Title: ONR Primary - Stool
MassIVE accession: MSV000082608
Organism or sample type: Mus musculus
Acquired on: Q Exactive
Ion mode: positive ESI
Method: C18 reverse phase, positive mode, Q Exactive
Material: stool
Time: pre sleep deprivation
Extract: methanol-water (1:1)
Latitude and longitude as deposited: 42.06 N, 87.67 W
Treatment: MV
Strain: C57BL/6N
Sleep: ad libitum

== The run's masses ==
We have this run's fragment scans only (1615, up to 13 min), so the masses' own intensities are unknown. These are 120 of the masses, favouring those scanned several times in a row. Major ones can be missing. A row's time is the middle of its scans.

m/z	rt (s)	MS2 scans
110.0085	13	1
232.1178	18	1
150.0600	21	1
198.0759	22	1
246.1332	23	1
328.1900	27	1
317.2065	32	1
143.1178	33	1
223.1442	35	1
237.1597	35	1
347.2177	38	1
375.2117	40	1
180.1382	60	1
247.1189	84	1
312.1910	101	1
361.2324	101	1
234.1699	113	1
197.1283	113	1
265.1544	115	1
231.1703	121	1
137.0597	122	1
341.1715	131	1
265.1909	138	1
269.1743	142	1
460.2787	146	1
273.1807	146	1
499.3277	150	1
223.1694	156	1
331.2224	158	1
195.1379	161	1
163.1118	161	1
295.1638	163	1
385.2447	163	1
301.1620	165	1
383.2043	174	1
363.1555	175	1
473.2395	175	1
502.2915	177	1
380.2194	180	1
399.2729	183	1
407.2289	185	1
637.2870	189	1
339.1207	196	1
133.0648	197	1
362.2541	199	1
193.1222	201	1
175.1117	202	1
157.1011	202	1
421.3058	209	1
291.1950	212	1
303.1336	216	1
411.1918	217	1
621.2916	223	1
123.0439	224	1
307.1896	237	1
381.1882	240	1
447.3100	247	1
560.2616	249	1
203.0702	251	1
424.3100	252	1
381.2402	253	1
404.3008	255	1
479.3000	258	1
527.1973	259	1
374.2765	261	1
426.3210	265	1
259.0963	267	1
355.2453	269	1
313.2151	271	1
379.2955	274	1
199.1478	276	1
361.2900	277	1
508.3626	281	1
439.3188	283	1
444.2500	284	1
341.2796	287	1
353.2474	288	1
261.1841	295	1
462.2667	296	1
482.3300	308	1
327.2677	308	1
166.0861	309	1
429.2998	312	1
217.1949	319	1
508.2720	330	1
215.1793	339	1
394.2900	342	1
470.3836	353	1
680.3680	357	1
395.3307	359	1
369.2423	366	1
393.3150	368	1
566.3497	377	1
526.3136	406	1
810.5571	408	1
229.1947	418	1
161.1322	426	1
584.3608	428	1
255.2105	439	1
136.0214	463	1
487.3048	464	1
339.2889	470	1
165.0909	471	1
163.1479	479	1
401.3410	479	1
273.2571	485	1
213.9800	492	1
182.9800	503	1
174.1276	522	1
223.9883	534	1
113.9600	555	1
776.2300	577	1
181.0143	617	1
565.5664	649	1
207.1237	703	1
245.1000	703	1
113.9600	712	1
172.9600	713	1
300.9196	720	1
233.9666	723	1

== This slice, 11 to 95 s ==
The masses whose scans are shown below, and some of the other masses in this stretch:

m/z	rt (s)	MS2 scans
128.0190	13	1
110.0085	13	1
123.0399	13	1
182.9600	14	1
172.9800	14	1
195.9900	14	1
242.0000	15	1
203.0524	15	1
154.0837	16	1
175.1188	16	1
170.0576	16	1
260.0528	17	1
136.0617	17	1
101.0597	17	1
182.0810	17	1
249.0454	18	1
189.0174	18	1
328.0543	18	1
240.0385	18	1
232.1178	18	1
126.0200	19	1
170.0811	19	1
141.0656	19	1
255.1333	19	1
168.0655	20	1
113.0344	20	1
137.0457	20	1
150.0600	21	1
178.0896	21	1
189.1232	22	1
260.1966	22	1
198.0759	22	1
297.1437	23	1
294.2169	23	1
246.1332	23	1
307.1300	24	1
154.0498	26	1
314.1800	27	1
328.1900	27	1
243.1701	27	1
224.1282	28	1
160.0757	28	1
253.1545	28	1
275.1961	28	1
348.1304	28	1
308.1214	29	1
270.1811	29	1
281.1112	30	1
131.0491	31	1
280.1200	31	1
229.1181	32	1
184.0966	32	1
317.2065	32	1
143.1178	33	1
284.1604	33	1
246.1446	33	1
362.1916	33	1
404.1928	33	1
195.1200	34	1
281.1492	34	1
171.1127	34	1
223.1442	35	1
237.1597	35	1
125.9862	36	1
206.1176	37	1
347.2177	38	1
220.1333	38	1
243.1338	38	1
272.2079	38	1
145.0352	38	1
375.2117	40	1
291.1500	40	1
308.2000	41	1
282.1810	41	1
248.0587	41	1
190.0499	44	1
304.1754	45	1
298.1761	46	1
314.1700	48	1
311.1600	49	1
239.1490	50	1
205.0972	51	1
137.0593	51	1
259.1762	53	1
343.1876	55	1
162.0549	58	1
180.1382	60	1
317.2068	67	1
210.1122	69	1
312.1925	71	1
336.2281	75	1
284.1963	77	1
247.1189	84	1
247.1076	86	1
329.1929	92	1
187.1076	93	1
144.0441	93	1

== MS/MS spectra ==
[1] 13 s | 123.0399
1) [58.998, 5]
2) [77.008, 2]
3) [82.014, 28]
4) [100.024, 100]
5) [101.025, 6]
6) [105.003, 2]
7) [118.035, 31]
Probably not a sample metabolite as such: magnesium adduct ion, MgC4H7N2O+. Confidence 0.89.

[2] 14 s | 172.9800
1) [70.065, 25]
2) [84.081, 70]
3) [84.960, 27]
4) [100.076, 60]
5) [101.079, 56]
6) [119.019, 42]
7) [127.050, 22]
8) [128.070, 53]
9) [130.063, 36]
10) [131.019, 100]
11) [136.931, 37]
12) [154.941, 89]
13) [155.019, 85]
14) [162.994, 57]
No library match. No formula scored well.

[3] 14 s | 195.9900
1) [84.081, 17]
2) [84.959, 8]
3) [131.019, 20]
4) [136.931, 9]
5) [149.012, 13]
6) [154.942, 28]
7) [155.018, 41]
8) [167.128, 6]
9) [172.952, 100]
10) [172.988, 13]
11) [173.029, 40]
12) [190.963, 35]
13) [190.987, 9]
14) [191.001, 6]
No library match. No formula scored well.

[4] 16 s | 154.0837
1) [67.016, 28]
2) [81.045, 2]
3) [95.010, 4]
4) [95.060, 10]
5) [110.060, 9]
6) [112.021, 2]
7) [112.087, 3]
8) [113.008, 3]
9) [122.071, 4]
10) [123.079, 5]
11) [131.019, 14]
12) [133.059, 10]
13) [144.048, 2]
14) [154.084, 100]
Composition C6H13NNaO2+; not identified further. This scan alone may not settle the call.

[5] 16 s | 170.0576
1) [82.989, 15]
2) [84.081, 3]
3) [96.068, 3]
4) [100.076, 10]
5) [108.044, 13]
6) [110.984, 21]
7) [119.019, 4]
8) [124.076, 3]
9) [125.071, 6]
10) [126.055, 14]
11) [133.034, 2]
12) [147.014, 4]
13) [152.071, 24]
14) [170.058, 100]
Composition C6H13KNO2+; not identified further. Another ion of the same compound would help confirm this.

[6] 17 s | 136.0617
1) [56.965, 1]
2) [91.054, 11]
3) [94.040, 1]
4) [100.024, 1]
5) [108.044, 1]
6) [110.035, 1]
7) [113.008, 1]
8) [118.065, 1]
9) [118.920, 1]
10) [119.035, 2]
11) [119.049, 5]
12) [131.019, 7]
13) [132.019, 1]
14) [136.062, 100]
Composition C5H6N5+; not identified further.

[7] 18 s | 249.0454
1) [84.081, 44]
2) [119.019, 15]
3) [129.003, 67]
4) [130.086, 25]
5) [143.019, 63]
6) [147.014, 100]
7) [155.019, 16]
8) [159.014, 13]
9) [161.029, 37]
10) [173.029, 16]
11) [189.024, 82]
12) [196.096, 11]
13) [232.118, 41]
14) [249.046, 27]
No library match. No formula scored well. Neutral losses: C2H4O2 to 189.024.

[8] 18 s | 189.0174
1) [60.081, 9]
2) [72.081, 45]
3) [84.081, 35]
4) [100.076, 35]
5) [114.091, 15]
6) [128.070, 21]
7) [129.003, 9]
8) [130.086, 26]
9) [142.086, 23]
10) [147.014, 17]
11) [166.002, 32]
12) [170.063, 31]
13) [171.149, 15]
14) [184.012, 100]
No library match. No formula scored well.

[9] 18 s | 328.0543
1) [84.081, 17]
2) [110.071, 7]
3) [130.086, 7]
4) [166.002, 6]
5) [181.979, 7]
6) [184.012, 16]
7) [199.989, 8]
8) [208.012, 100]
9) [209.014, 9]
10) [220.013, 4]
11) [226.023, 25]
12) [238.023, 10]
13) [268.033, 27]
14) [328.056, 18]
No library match. Candidate ion formulas, none certain: C8H15N3O9P+ 0.15. Neutral losses: C2H4O2 to 268.033. By mass alone: 110.071 C5H8N3+, 84.081 C5H10N+.

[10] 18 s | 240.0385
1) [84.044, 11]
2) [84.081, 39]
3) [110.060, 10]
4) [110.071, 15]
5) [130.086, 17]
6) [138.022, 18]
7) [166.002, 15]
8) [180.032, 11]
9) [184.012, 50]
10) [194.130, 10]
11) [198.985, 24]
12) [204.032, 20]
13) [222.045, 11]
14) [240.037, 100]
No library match. No formula scored well. By mass alone: 84.044 C4H6NO+.

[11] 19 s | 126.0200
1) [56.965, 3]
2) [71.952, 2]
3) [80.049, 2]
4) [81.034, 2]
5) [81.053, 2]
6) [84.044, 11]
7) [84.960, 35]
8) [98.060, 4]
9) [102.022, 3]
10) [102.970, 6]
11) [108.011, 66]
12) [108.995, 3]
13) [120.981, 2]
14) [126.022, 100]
Ion C2H8NO3S+, likely [M+H]+ of C2H7NO3S; structure open. Confidence 0.82.
Candidates for C2H7NO3S [M+H]+, with the chance of each:
0.48 Taurine, NCCS(=O)(=O)O
0.52 something else
Fragment ions:
108.011: C2H6NO2S+ (loss of H2O)
108.995: C2H5O3S+ (loss of NH3)
126.022: C2H8NO3S+ precursor

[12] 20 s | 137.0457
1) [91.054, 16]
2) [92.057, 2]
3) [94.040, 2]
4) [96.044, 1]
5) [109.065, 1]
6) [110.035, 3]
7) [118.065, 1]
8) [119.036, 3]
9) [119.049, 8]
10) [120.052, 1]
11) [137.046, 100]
Composition C5H5N4O+; not identified further.

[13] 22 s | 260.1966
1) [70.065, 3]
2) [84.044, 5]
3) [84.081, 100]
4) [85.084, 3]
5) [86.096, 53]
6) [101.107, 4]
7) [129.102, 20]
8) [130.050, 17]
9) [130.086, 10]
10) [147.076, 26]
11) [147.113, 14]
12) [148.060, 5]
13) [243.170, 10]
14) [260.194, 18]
Ion C12H26N3O3+, likely [M+H]+ of C12H25N3O3; structure open. Confidence 0.99. Class: Carboxylic acids and derivatives.
Candidates for C12H25N3O3 [M+H]+, with the chance of each:
0.09 Lysyl-Isoleucine, CCC(C)C(NC(=O)C(N)CCCCN)C(=O)O
0.05 isoleucyl-lysine, CCC(C)C(N)C(=O)NC(CCCCN)C(=O)O
0.05 H-Lys-Leu-OH, CC(C)CC(NC(=O)C(N)CCCCN)C(=O)O
0.03 6-amino-2-(2-aminohexanoylamino)hexanoic acid, CCCCC(N)C(=O)NC(CCCCN)C(=O)O
0.78 something else
Fragment ions:
84.044: C4H6NO+ (loss of C8H20N2O2)
84.081: C5H10N+ (loss of C7H16N2O3)
86.096: C5H12N+ (loss of C7H14N2O3)
101.107: C5H13N2+ (loss of C7H13NO3)
129.102: C6H13N2O+ (loss of C6H13NO2)
130.050: C5H8NO3+ (loss of C7H18N2)
130.086: C6H12NO2+ (loss of C6H14N2O)
147.076: C5H11N2O3+ (loss of C7H15N)
147.113: C6H15N2O2+ (loss of C6H11NO)
243.170: C12H23N2O3+ (loss of NH3)
260.194: C12H26N3O3+ precursor

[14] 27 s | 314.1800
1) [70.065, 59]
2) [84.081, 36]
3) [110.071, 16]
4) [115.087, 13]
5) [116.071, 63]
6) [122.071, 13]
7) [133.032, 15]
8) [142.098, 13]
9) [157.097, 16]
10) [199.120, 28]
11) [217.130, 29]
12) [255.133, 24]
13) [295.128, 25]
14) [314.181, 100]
Ion formula probably C12H28NO8+. This spectrum alone may not be enough to confirm it. Confidence 0.54.

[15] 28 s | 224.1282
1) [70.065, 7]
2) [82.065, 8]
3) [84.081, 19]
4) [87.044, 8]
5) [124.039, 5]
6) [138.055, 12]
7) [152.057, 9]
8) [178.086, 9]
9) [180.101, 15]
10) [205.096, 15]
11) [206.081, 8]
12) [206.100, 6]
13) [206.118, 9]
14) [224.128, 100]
Ion formula probably C12H18NO3+. Confidence 0.82.
Fragment ions:
70.065: C4H8N+ (loss of C8H10O3)
82.065: C5H8N+ (loss of C7H10O3)
84.081: C5H10N+ (loss of C7H8O3)
87.044: C4H7O2+ (loss of C8H11NO)
124.039: C6H6NO2+ (loss of C6H12O)
138.055: C7H8NO2+ (loss of C5H10O)
178.086: C10H12NO2+ (loss of C2H6O)
180.101: C10H14NO2+ (loss of C2H4O)
206.118: C12H16NO2+ (loss of H2O)
224.128: C12H18NO3+ precursor

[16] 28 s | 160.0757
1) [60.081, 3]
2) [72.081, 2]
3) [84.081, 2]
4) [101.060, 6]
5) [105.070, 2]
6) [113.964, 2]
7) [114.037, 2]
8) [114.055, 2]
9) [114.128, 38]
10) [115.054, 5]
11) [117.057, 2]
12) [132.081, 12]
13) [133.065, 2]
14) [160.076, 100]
Ion formula probably C10H10NO+.

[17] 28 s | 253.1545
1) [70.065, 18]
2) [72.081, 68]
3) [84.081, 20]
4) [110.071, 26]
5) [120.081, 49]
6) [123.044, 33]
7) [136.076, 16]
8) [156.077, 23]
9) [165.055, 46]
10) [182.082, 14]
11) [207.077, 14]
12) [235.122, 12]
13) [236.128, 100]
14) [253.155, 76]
Likely N-(4-aminobutyl)-3-(3,4-dihydroxyphenyl)propanimidic acid, NCCCCNC(=O)CCc1ccc(O)c(O)c1 (C13H20N2O3, [M+H]+). Confidence 0.71. Class: Phenols.
Candidates for C13H20N2O3 [M+H]+, with the chance of each:
0.71 N-(4-aminobutyl)-3-(3,4-dihydroxyphenyl)propanimidic acid, NCCCCNC(=O)CCc1ccc(O)c(O)c1
0.29 something else
Fragment ions:
70.065: C4H8N+ (loss of C9H13NO3)
72.081: C4H10N+ (*CCCCN)
84.081: C5H10N+ (loss of C8H11NO3)
120.081: C8H10N+ (loss of C5H11NO3)
123.044: C7H7O2+ (*Cc1ccc(O)c(O)c1)
136.076: C8H10NO+ (loss of C5H11NO2)
165.055: C9H9O3+ (*C(=O)CCc1ccc(O)c(O)c1)
182.082: C9H12NO3+ (*NC(=O)CCc1ccc(O)c(O)c1)
236.128: C13H18NO3+ (loss of NH3)
253.155: C13H21N2O3+ precursor

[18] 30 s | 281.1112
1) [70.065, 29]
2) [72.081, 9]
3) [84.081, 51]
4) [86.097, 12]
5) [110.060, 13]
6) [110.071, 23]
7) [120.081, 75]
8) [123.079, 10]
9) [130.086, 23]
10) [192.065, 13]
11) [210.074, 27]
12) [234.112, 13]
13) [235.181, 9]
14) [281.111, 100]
Ion formula probably C11H18N2NaO5+. Another ion of the same compound would help confirm this. Confidence 0.64.
Fragment ions:
70.065: C4H8N+
72.081: C4H10N+
84.081: C5H10N+ (loss of C6H8NNaO5)
86.097: C5H12N+ (loss of C6H6NNaO5)
110.060: C6H8NO+ (loss of C5H10NNaO4)
120.081: C8H10N+ (loss of C3H8NNaO5)
130.086: C6H12NO2+ (loss of C5H6NNaO3)
192.065: C10H10NO3+
210.074: C8H13NNaO4+ (loss of C3H5NO)
281.111: C11H18N2NaO5+ precursor

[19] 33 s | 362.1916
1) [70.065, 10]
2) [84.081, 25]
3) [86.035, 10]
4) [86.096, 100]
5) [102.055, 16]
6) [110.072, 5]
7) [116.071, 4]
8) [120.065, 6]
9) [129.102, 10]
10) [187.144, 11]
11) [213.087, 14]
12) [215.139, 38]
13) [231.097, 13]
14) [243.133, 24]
Ion C15H28N3O7+, likely [M+H]+ of C15H27N3O7; structure open. Confidence 0.97. Class: Polypeptides.
Candidates for C15H27N3O7 [M+H]+, with the chance of each:
0.09 Leu-Glu-Thr, CC(C)CC(N)C(=O)NC(CCC(=O)O)C(=O)NC(C(=O)O)C(C)O
0.05 Ile-Glu-Thr, CCC(C)C(N)C(=O)NC(CCC(=O)O)C(=O)NC(C(=O)O)C(C)O
0.04 Leu-Thr-Glu, CC(C)CC(N)C(=O)NC(C(=O)NC(CCC(=O)O)C(=O)O)C(C)O
0.82 something else
Fragment ions:
70.065: C4H8N+
84.081: C5H10N+
86.096: C5H12N+
102.055: C4H8NO2+
110.072: C5H8N3+
116.071: C5H10NO2+
120.065: C4H10NO3+
129.102: C6H13N2O+
187.144: C9H19N2O2+ (loss of C6H9NO5)
213.087: C9H13N2O4+ (loss of C6H15NO3)
215.139: C10H19N2O3+ (loss of C5H9NO4)
231.097: C9H15N2O5+ (loss of C6H13NO2)
243.133: C11H19N2O4+ (loss of C4H9NO3)

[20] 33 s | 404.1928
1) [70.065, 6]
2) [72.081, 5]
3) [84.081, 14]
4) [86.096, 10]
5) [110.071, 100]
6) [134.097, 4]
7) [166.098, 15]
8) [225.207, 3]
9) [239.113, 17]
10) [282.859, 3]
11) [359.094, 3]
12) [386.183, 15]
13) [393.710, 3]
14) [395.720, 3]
[M+H]+ of C19H25N5O5; probably CC(O)C(NC(=O)C(N)Cc1cnc[nH]1)C(=O)NC(Cc1ccccc1)C(=O)O or a near isomer. Confidence 0.74. Class: Polypeptides.
Fragment ions:
70.065: C4H8N+
72.081: C4H10N+
84.081: C5H10N+
86.096: C5H12N+
110.071: C5H8N3+
166.098: C8H12N3O+
239.113: C10H15N4O3+ (loss of C9H11NO2)
386.183: C19H24N5O4+ (loss of H2O)

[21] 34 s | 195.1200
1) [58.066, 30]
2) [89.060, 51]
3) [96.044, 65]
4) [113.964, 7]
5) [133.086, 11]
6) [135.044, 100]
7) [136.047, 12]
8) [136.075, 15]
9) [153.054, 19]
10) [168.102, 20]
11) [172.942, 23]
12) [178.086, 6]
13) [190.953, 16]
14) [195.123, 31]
Ion formula probably C11H16NO2+. What was isolated is the M+1 isotope of that ion. Confidence 0.65.

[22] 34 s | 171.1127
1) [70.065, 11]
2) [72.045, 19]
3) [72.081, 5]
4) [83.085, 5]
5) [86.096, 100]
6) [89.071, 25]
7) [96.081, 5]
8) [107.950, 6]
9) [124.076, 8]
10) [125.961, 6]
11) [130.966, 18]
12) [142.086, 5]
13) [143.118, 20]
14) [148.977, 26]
Ion C8H15N2O2+, likely [M+H]+ of C8H14N2O2; structure open. Confidence 0.70.
Candidates for C8H14N2O2 [M+H]+, with the chance of each:
0.06 2-methyl-5-propan-2-yl-2,5-dihydropyrazine-3,6-diol, CC1N=C(O)C(C(C)C)N=C1O
0.04 3-(2-methylpropyl)piperazine-2,5-dione, CC(C)CC1NC(=O)CNC1=O
0.90 something else
Fragment ions:
70.065: C4H8N+ (loss of C4H7NO2)
72.045: C3H6NO+ (loss of C5H9NO)
72.081: C4H10N+ (loss of C4H5NO2)
83.085: C6H11+ (loss of C2H4N2O2)
86.096: C5H12N+ (loss of C3H3NO2)
89.071: C3H9N2O+ (loss of C5H6O)
96.081: C6H10N+ (loss of C2H5NO2)
124.076: C7H10NO+ (loss of CH5NO)
142.086: C7H12NO2+ (loss of CH3N)
143.118: C7H15N2O+ (loss of CO)

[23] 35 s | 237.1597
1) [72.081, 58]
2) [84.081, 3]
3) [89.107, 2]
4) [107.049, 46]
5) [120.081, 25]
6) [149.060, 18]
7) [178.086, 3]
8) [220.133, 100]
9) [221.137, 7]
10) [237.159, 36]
Tentatively N-(4-aminobutyl)-3-(4-hydroxyphenyl)propanimidic acid, NCCCCNC(=O)CCc1ccc(O)cc1 (C13H20N2O2, [M+H]+). Confidence 0.64.
Candidates for C13H20N2O2 [M+H]+, with the chance of each:
0.64 N-(4-aminobutyl)-3-(4-hydroxyphenyl)propanimidic acid, NCCCCNC(=O)CCc1ccc(O)cc1
0.03 N-(4-aminobutyl)-3-(2-hydroxyphenyl)propanamide, NCCCCNC(=O)CCc1ccccc1O
0.33 something else
Fragment ions:
72.081: C4H10N+ (loss of C9H11NO2)
107.049: C7H7O+ (loss of C6H14N2O)
120.081: C8H10N+ (loss of C5H11NO2)
149.060: C9H9O2+ (loss of C4H12N2)
220.133: C13H18NO2+ (loss of NH3)
237.159: C13H21N2O2+ precursor

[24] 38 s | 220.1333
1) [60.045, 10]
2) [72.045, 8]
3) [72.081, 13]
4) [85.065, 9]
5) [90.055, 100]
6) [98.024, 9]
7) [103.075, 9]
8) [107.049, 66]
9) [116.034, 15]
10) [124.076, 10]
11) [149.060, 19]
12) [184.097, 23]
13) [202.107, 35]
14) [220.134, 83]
Elutes with scan 23, and together they fit one molecule, C13H20N2O2, as [M+H]+ there and [M+H-NH3]+ here. The ion is then C13H18NO2+.
Fragment ions:
60.045: C2H6NO+ (loss of C11H12O)
72.045: C3H6NO+ (loss of C10H12O)
72.081: C4H10N+ (loss of C9H8O2)
85.065: C5H9O+ (loss of C8H9NO)
90.055: C3H8NO2+ (loss of C10H10)
98.024: C4H4NO2+ (loss of C9H14)
103.075: C5H11O2+ (loss of C8H7N)
107.049: C7H7O+ (loss of C6H11NO)
124.076: C7H10NO+ (loss of C6H8O)
149.060: C9H9O2+ (loss of C4H9N)
220.134: C13H18NO2+ precursor

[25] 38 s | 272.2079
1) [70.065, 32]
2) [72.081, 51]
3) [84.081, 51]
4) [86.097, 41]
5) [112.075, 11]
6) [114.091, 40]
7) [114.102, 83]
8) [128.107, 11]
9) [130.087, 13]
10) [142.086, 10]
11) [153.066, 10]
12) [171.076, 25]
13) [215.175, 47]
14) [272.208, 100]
Ion C12H26N5O2+, likely [M+H]+ of C12H25N5O2; structure open. Confidence 0.80. Class: Carboxylic acids and derivatives. This scan alone may not settle the call.
Candidates for C12H25N5O2 [M+H]+, with the chance of each:
0.13 CC(=O)NC(C(=O)NCCCCNC(=N)N)C(C)C (in silico)
0.03 CCC(C)C(NC=O)C(=O)NCCCCNC(=N)N (in silico)
0.84 something else
Fragment ions:
70.065: C4H8N+
72.081: C4H10N+
84.081: C5H10N+ (loss of C7H16N4O2)
86.097: C5H12N+ (loss of C7H14N4O2)
112.075: C6H10NO+ (loss of C6H16N4O)
114.091: C6H12NO+ (loss of C6H14N4O)
114.102: C5H12N3+ (loss of C7H14N2O2)
128.107: C7H14NO+ (loss of C5H12N4O)
130.087: C6H12NO2+ (loss of C6H14N4)
142.086: C7H12NO2+ (loss of C5H14N4)
215.175: C11H23N2O2+ (loss of CH3N3)
272.208: C12H26N5O2+ precursor

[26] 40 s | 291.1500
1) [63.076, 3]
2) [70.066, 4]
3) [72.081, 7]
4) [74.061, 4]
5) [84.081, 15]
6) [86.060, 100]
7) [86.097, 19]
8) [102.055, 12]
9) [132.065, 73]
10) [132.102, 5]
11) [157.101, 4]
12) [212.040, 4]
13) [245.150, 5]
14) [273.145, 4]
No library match. No formula scored well. By mass alone: 132.102 C6H14NO2+, 132.065 C5H10NO3+, 102.055 C4H8NO2+, 86.097 C5H12N+, 86.060 C4H8NO+, 84.081 C5H10N+, 72.081 C4H10N+.

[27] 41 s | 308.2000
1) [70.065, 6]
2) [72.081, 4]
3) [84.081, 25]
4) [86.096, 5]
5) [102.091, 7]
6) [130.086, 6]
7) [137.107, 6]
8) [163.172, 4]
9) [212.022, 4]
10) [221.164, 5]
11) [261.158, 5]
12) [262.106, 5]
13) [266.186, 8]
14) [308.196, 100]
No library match. Candidate ion formulas, none certain: C21H26NO+ 0.81. If right, neutral C21H25NO, [M+H]+. Assuming C21H26NO+: peaks explained: 102.091 C5H12NO+, 86.096 C5H12N+, 84.081 C5H10N+, 72.081 C4H10N+, 70.065 C4H8N+.

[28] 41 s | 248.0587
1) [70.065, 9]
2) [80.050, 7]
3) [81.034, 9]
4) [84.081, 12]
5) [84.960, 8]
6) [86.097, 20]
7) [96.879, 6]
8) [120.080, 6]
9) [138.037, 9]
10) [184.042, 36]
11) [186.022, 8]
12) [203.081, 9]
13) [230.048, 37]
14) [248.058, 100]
Ion C9H14NO5S+, likely [M+H]+ of C9H13NO5S; structure open. Confidence 0.71.
Fragment ions:
70.065: C4H8N+ (loss of C5H6O5S)
80.050: C5H6N+ (loss of C4H8O5S)
81.034: C5H5O+ (loss of C4H9NO4S)
84.081: C5H10N+ (loss of C4H4O5S)
86.097: C5H12N+ (loss of C4H2O5S)
120.080: C8H10N+ (loss of CH4O5S)
138.037: C7H8NS+ (loss of C2H6O5)
184.042: C8H10NO2S+ (loss of CH2O2 + H2O)
186.022: C7H8NO3S+ (loss of C2H6O2)
230.048: C9H12NO4S+ (loss of H2O)
248.058: C9H14NO5S+ precursor

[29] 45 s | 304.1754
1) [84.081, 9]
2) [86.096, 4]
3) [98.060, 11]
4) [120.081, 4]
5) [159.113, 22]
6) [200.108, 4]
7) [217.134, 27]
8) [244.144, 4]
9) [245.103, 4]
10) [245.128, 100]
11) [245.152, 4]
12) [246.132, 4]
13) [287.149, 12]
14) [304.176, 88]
[M+H]+ of C15H21N5O2; probably N=C(N)NCCCC1NC(=O)C(Cc2ccccc2)NC1=O or a near isomer. Confidence 0.74. Class: Carboxylic acids and derivatives.
Fragment ions:
84.081: C5H10N+
86.096: C5H12N+
98.060: C5H8NO+
120.081: C8H10N+ (loss of C7H12N4O2)
159.113: C7H15N2O2+ (loss of C8H7N3)
217.134: C13H17N2O+ (loss of C2H5N3O)
245.128: C14H17N2O2+ (loss of CH5N3)
287.149: C15H19N4O2+ (loss of NH3)
304.176: C15H22N5O2+ precursor

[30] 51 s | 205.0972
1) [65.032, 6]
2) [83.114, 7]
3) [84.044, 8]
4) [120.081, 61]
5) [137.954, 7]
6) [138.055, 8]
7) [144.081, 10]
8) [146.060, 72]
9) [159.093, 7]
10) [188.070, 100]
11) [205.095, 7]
Likely Tryptophan, NC(Cc1c[nH]c2ccccc12)C(=O)O (C11H12N2O2, [M+H]+). Confidence 0.89. Class: Indoles and derivatives.
Candidates for C11H12N2O2 [M+H]+, with the chance of each:
0.89 Tryptophan, NC(Cc1c[nH]c2ccccc12)C(=O)O
0.11 something else
Fragment ions:
84.044: C4H6NO+ (loss of C7H7NO)
120.081: C8H10N+ (loss of C3H3NO2)
138.055: C7H8NO2+ (loss of C4H5N)
144.081: C10H10N+ (loss of CH3NO2)
146.060: C9H8NO+ (loss of C2H5NO)
188.070: C11H10NO2+ (loss of NH3)
205.095: C11H13N2O2+ precursor

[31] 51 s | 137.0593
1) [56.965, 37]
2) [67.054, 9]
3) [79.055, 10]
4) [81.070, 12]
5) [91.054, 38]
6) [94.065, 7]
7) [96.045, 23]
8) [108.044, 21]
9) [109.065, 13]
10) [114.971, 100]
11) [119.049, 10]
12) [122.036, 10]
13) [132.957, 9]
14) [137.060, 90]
Composition C8H9O2+; not identified further.

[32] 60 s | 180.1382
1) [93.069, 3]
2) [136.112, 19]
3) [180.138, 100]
Composition C11H18NO+; not identified further. This scan alone may not settle the call. Confidence 0.97.
Fragment ions:
93.069: C7H9+ (loss of C4H9NO)
136.112: C9H14N+ (loss of C2H4O)
180.138: C11H18NO+ precursor

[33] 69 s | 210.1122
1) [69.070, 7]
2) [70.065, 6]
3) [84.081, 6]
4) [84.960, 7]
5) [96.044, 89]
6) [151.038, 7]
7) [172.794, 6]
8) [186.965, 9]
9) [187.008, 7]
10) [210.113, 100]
Ion formula probably C11H16NO3+. Confidence 0.58.
Candidates for C11H15NO3 [M+H]+, with the chance of each:
0.11 6-(4-oxo-1-pyridinyl)hexanoic acid, O=C(O)CCCCCn1ccc(=O)cc1
0.05 6-pyridin-3-yloxyhexanoic acid, O=C(O)CCCCCOc1cccnc1
0.84 something else
Fragment ions:
69.070: C5H9+ (loss of C6H7NO3)
70.065: C4H8N+ (loss of C7H8O3)
84.081: C5H10N+ (loss of C6H6O3)
96.044: C5H6NO+ (loss of C6H10O2)
151.038: C8H7O3+ (loss of C3H9N)
210.113: C11H16NO3+ precursor

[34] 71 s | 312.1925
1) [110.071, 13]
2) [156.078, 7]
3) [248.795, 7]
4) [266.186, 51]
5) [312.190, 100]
Ion C15H26N3O4+, likely [M+H]+ of C15H25N3O4; structure open. Confidence 0.75. Class: Carboxylic acids and derivatives.
Fragment ions:
110.071: C5H8N3+
266.186: C14H24N3O2+ (loss of CH2O2)
312.190: C15H26N3O4+ precursor

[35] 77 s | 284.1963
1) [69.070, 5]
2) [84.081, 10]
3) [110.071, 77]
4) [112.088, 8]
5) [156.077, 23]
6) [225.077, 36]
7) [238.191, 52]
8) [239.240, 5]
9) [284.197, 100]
Ion formula probably C14H26N3O3+. Confidence 0.66. Class: Carboxylic acids and derivatives.
Fragment ions:
69.070: C5H9+
84.081: C5H10N+
110.071: C5H8N3+ (loss of C9H18O3)
112.088: C5H10N3+ (loss of C9H16O3)
156.077: C6H10N3O2+ (loss of C8H16O)
238.191: C13H24N3O+ (loss of CH2O2)
284.197: C14H26N3O3+ precursor

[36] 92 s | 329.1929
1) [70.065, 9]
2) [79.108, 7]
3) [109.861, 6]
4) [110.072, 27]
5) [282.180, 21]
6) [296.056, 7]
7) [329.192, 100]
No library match. No formula scored well. By mass alone: 70.065 C4H8N+.

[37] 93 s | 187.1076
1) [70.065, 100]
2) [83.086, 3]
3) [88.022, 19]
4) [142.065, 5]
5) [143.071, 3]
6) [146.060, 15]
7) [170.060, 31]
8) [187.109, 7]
Tentatively H-pro-ala-oh, CC(NC(=O)C1CCCN1)C(=O)O or a related isomer (C8H14N2O3, [M+H]+). This scan alone may not settle the call. Confidence 0.56.
Fragment ions:
70.065: C4H8N+ (loss of C4H7NO3)
187.109: C8H15N2O3+ precursor

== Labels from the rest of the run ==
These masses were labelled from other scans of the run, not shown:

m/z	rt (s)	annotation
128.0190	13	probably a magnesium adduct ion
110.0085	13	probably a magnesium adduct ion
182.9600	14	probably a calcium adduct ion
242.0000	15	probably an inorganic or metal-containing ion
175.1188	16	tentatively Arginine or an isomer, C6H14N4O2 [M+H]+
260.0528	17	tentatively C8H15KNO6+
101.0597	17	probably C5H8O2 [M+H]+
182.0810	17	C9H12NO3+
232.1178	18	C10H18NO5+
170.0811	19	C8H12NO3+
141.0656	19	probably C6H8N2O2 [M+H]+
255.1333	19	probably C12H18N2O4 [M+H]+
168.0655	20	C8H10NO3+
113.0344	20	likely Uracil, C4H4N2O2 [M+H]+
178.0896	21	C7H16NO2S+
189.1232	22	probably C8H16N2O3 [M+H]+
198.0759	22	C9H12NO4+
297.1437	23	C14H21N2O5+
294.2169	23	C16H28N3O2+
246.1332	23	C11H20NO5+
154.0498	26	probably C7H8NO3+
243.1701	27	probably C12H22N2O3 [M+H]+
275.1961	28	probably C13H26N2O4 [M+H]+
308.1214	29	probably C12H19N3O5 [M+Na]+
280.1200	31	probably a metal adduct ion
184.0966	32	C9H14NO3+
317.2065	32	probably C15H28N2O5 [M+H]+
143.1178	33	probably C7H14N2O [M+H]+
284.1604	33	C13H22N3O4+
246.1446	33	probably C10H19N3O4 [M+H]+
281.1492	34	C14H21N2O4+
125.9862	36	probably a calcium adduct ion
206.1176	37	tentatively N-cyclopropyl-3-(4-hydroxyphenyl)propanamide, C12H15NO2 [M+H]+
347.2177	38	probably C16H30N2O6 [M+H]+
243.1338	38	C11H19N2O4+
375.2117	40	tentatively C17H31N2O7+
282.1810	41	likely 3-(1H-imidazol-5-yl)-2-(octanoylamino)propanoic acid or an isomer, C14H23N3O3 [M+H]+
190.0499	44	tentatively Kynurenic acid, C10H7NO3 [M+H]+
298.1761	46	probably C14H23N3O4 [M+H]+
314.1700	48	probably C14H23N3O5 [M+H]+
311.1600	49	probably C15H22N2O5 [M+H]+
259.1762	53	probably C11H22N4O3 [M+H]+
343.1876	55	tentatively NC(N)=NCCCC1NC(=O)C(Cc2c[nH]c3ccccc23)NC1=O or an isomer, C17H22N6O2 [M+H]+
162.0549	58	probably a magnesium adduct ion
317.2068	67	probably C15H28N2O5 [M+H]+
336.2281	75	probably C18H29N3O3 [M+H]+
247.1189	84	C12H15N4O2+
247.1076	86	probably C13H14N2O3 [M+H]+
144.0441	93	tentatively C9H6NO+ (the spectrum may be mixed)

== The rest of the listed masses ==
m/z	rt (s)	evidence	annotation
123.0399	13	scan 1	probably a magnesium adduct ion
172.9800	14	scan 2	not assigned
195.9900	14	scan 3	not assigned
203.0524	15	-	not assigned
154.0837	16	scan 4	probably C6H13NNaO2+
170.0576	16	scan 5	probably C6H13KNO2+
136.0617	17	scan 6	probably C5H6N5+
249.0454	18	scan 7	not assigned
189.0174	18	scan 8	not assigned
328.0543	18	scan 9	not assigned
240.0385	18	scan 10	not assigned
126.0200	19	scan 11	probably C2H7NO3S [M+H]+
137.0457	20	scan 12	probably C5H5N4O+
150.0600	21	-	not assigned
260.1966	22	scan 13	probably C12H25N3O3 [M+H]+
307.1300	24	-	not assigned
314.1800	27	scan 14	tentatively C12H28NO8+
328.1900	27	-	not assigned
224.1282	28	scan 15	tentatively C12H18NO3+
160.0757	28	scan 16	tentatively C10H10NO+
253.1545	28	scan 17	likely N-(4-aminobutyl)-3-(3,4-dihydroxyphenyl)propanimidic acid, C13H20N2O3 [M+H]+
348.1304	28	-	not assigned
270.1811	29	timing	probably [M+NH4]+ of the molecule that gives 253.1545 (C13H20N2O3)
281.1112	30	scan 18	tentatively C11H18N2NaO5+
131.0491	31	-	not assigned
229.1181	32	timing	probably [M+H-NH3]+ of the molecule that gives 246.1446 (C10H19N3O4)
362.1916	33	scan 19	probably C15H27N3O7 [M+H]+
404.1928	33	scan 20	likely CC(O)C(NC(=O)C(N)Cc1cnc[nH]1)C(=O)NC(Cc1ccccc1)C(=O)O or an isomer, C19H25N5O5 [M+H]+
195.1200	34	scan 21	perhaps an isotope peak of C11H16NO2+
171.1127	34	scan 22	probably C8H14N2O2 [M+H]+
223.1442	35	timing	probably [M+NH4]+ of the molecule that gives 206.1176 (tentatively N-cyclopropyl-3-(4-hydroxyphenyl)propanamide)
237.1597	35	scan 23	tentatively N-(4-aminobutyl)-3-(4-hydroxyphenyl)propanimidic acid, C13H20N2O2 [M+H]+
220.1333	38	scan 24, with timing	probably [M+H-NH3]+ of the molecule that gives 237.1597 (C13H20N2O2)
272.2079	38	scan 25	probably C12H25N5O2 [M+H]+
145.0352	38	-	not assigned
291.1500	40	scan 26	not assigned
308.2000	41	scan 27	not assigned
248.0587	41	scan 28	probably C9H13NO5S [M+H]+
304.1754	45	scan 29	likely N=C(N)NCCCC1NC(=O)C(Cc2ccccc2)NC1=O or an isomer, C15H21N5O2 [M+H]+
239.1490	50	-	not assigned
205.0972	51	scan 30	likely Tryptophan, C11H12N2O2 [M+H]+
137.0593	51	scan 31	probably C8H9O2+
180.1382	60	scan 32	probably C11H18NO+
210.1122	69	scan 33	tentatively C11H16NO3+
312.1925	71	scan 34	probably C15H25N3O4 [M+H]+
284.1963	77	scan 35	tentatively C14H26N3O3+
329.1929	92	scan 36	not assigned
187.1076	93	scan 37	tentatively H-pro-ala-oh or an isomer, C8H14N2O3 [M+H]+

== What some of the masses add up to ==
- At 28 s, 2 masses probably come from one molecule, likely N-(4-aminobutyl)-3-(3,4-dihydroxyphenyl)propanimidic acid (C13H20N2O3): 253.1545 [M+H]+ and 270.1811 [M+NH4]+.
- At 33 s, 2 masses probably come from one molecule, C10H19N3O4: 246.1446 [M+H]+ and 229.1181 [M+H-NH3]+.
- At 35 s, 2 masses probably come from one molecule, tentatively N-(4-aminobutyl)-3-(4-hydroxyphenyl)propanimidic acid (C13H20N2O2): 237.1597 [M+H]+ and 220.1333 [M+H-NH3]+.
- At 37 s, 2 masses probably come from one molecule, tentatively N-cyclopropyl-3-(4-hydroxyphenyl)propanamide (C12H15NO2): 206.1176 [M+H]+ and 223.1442 [M+NH4]+.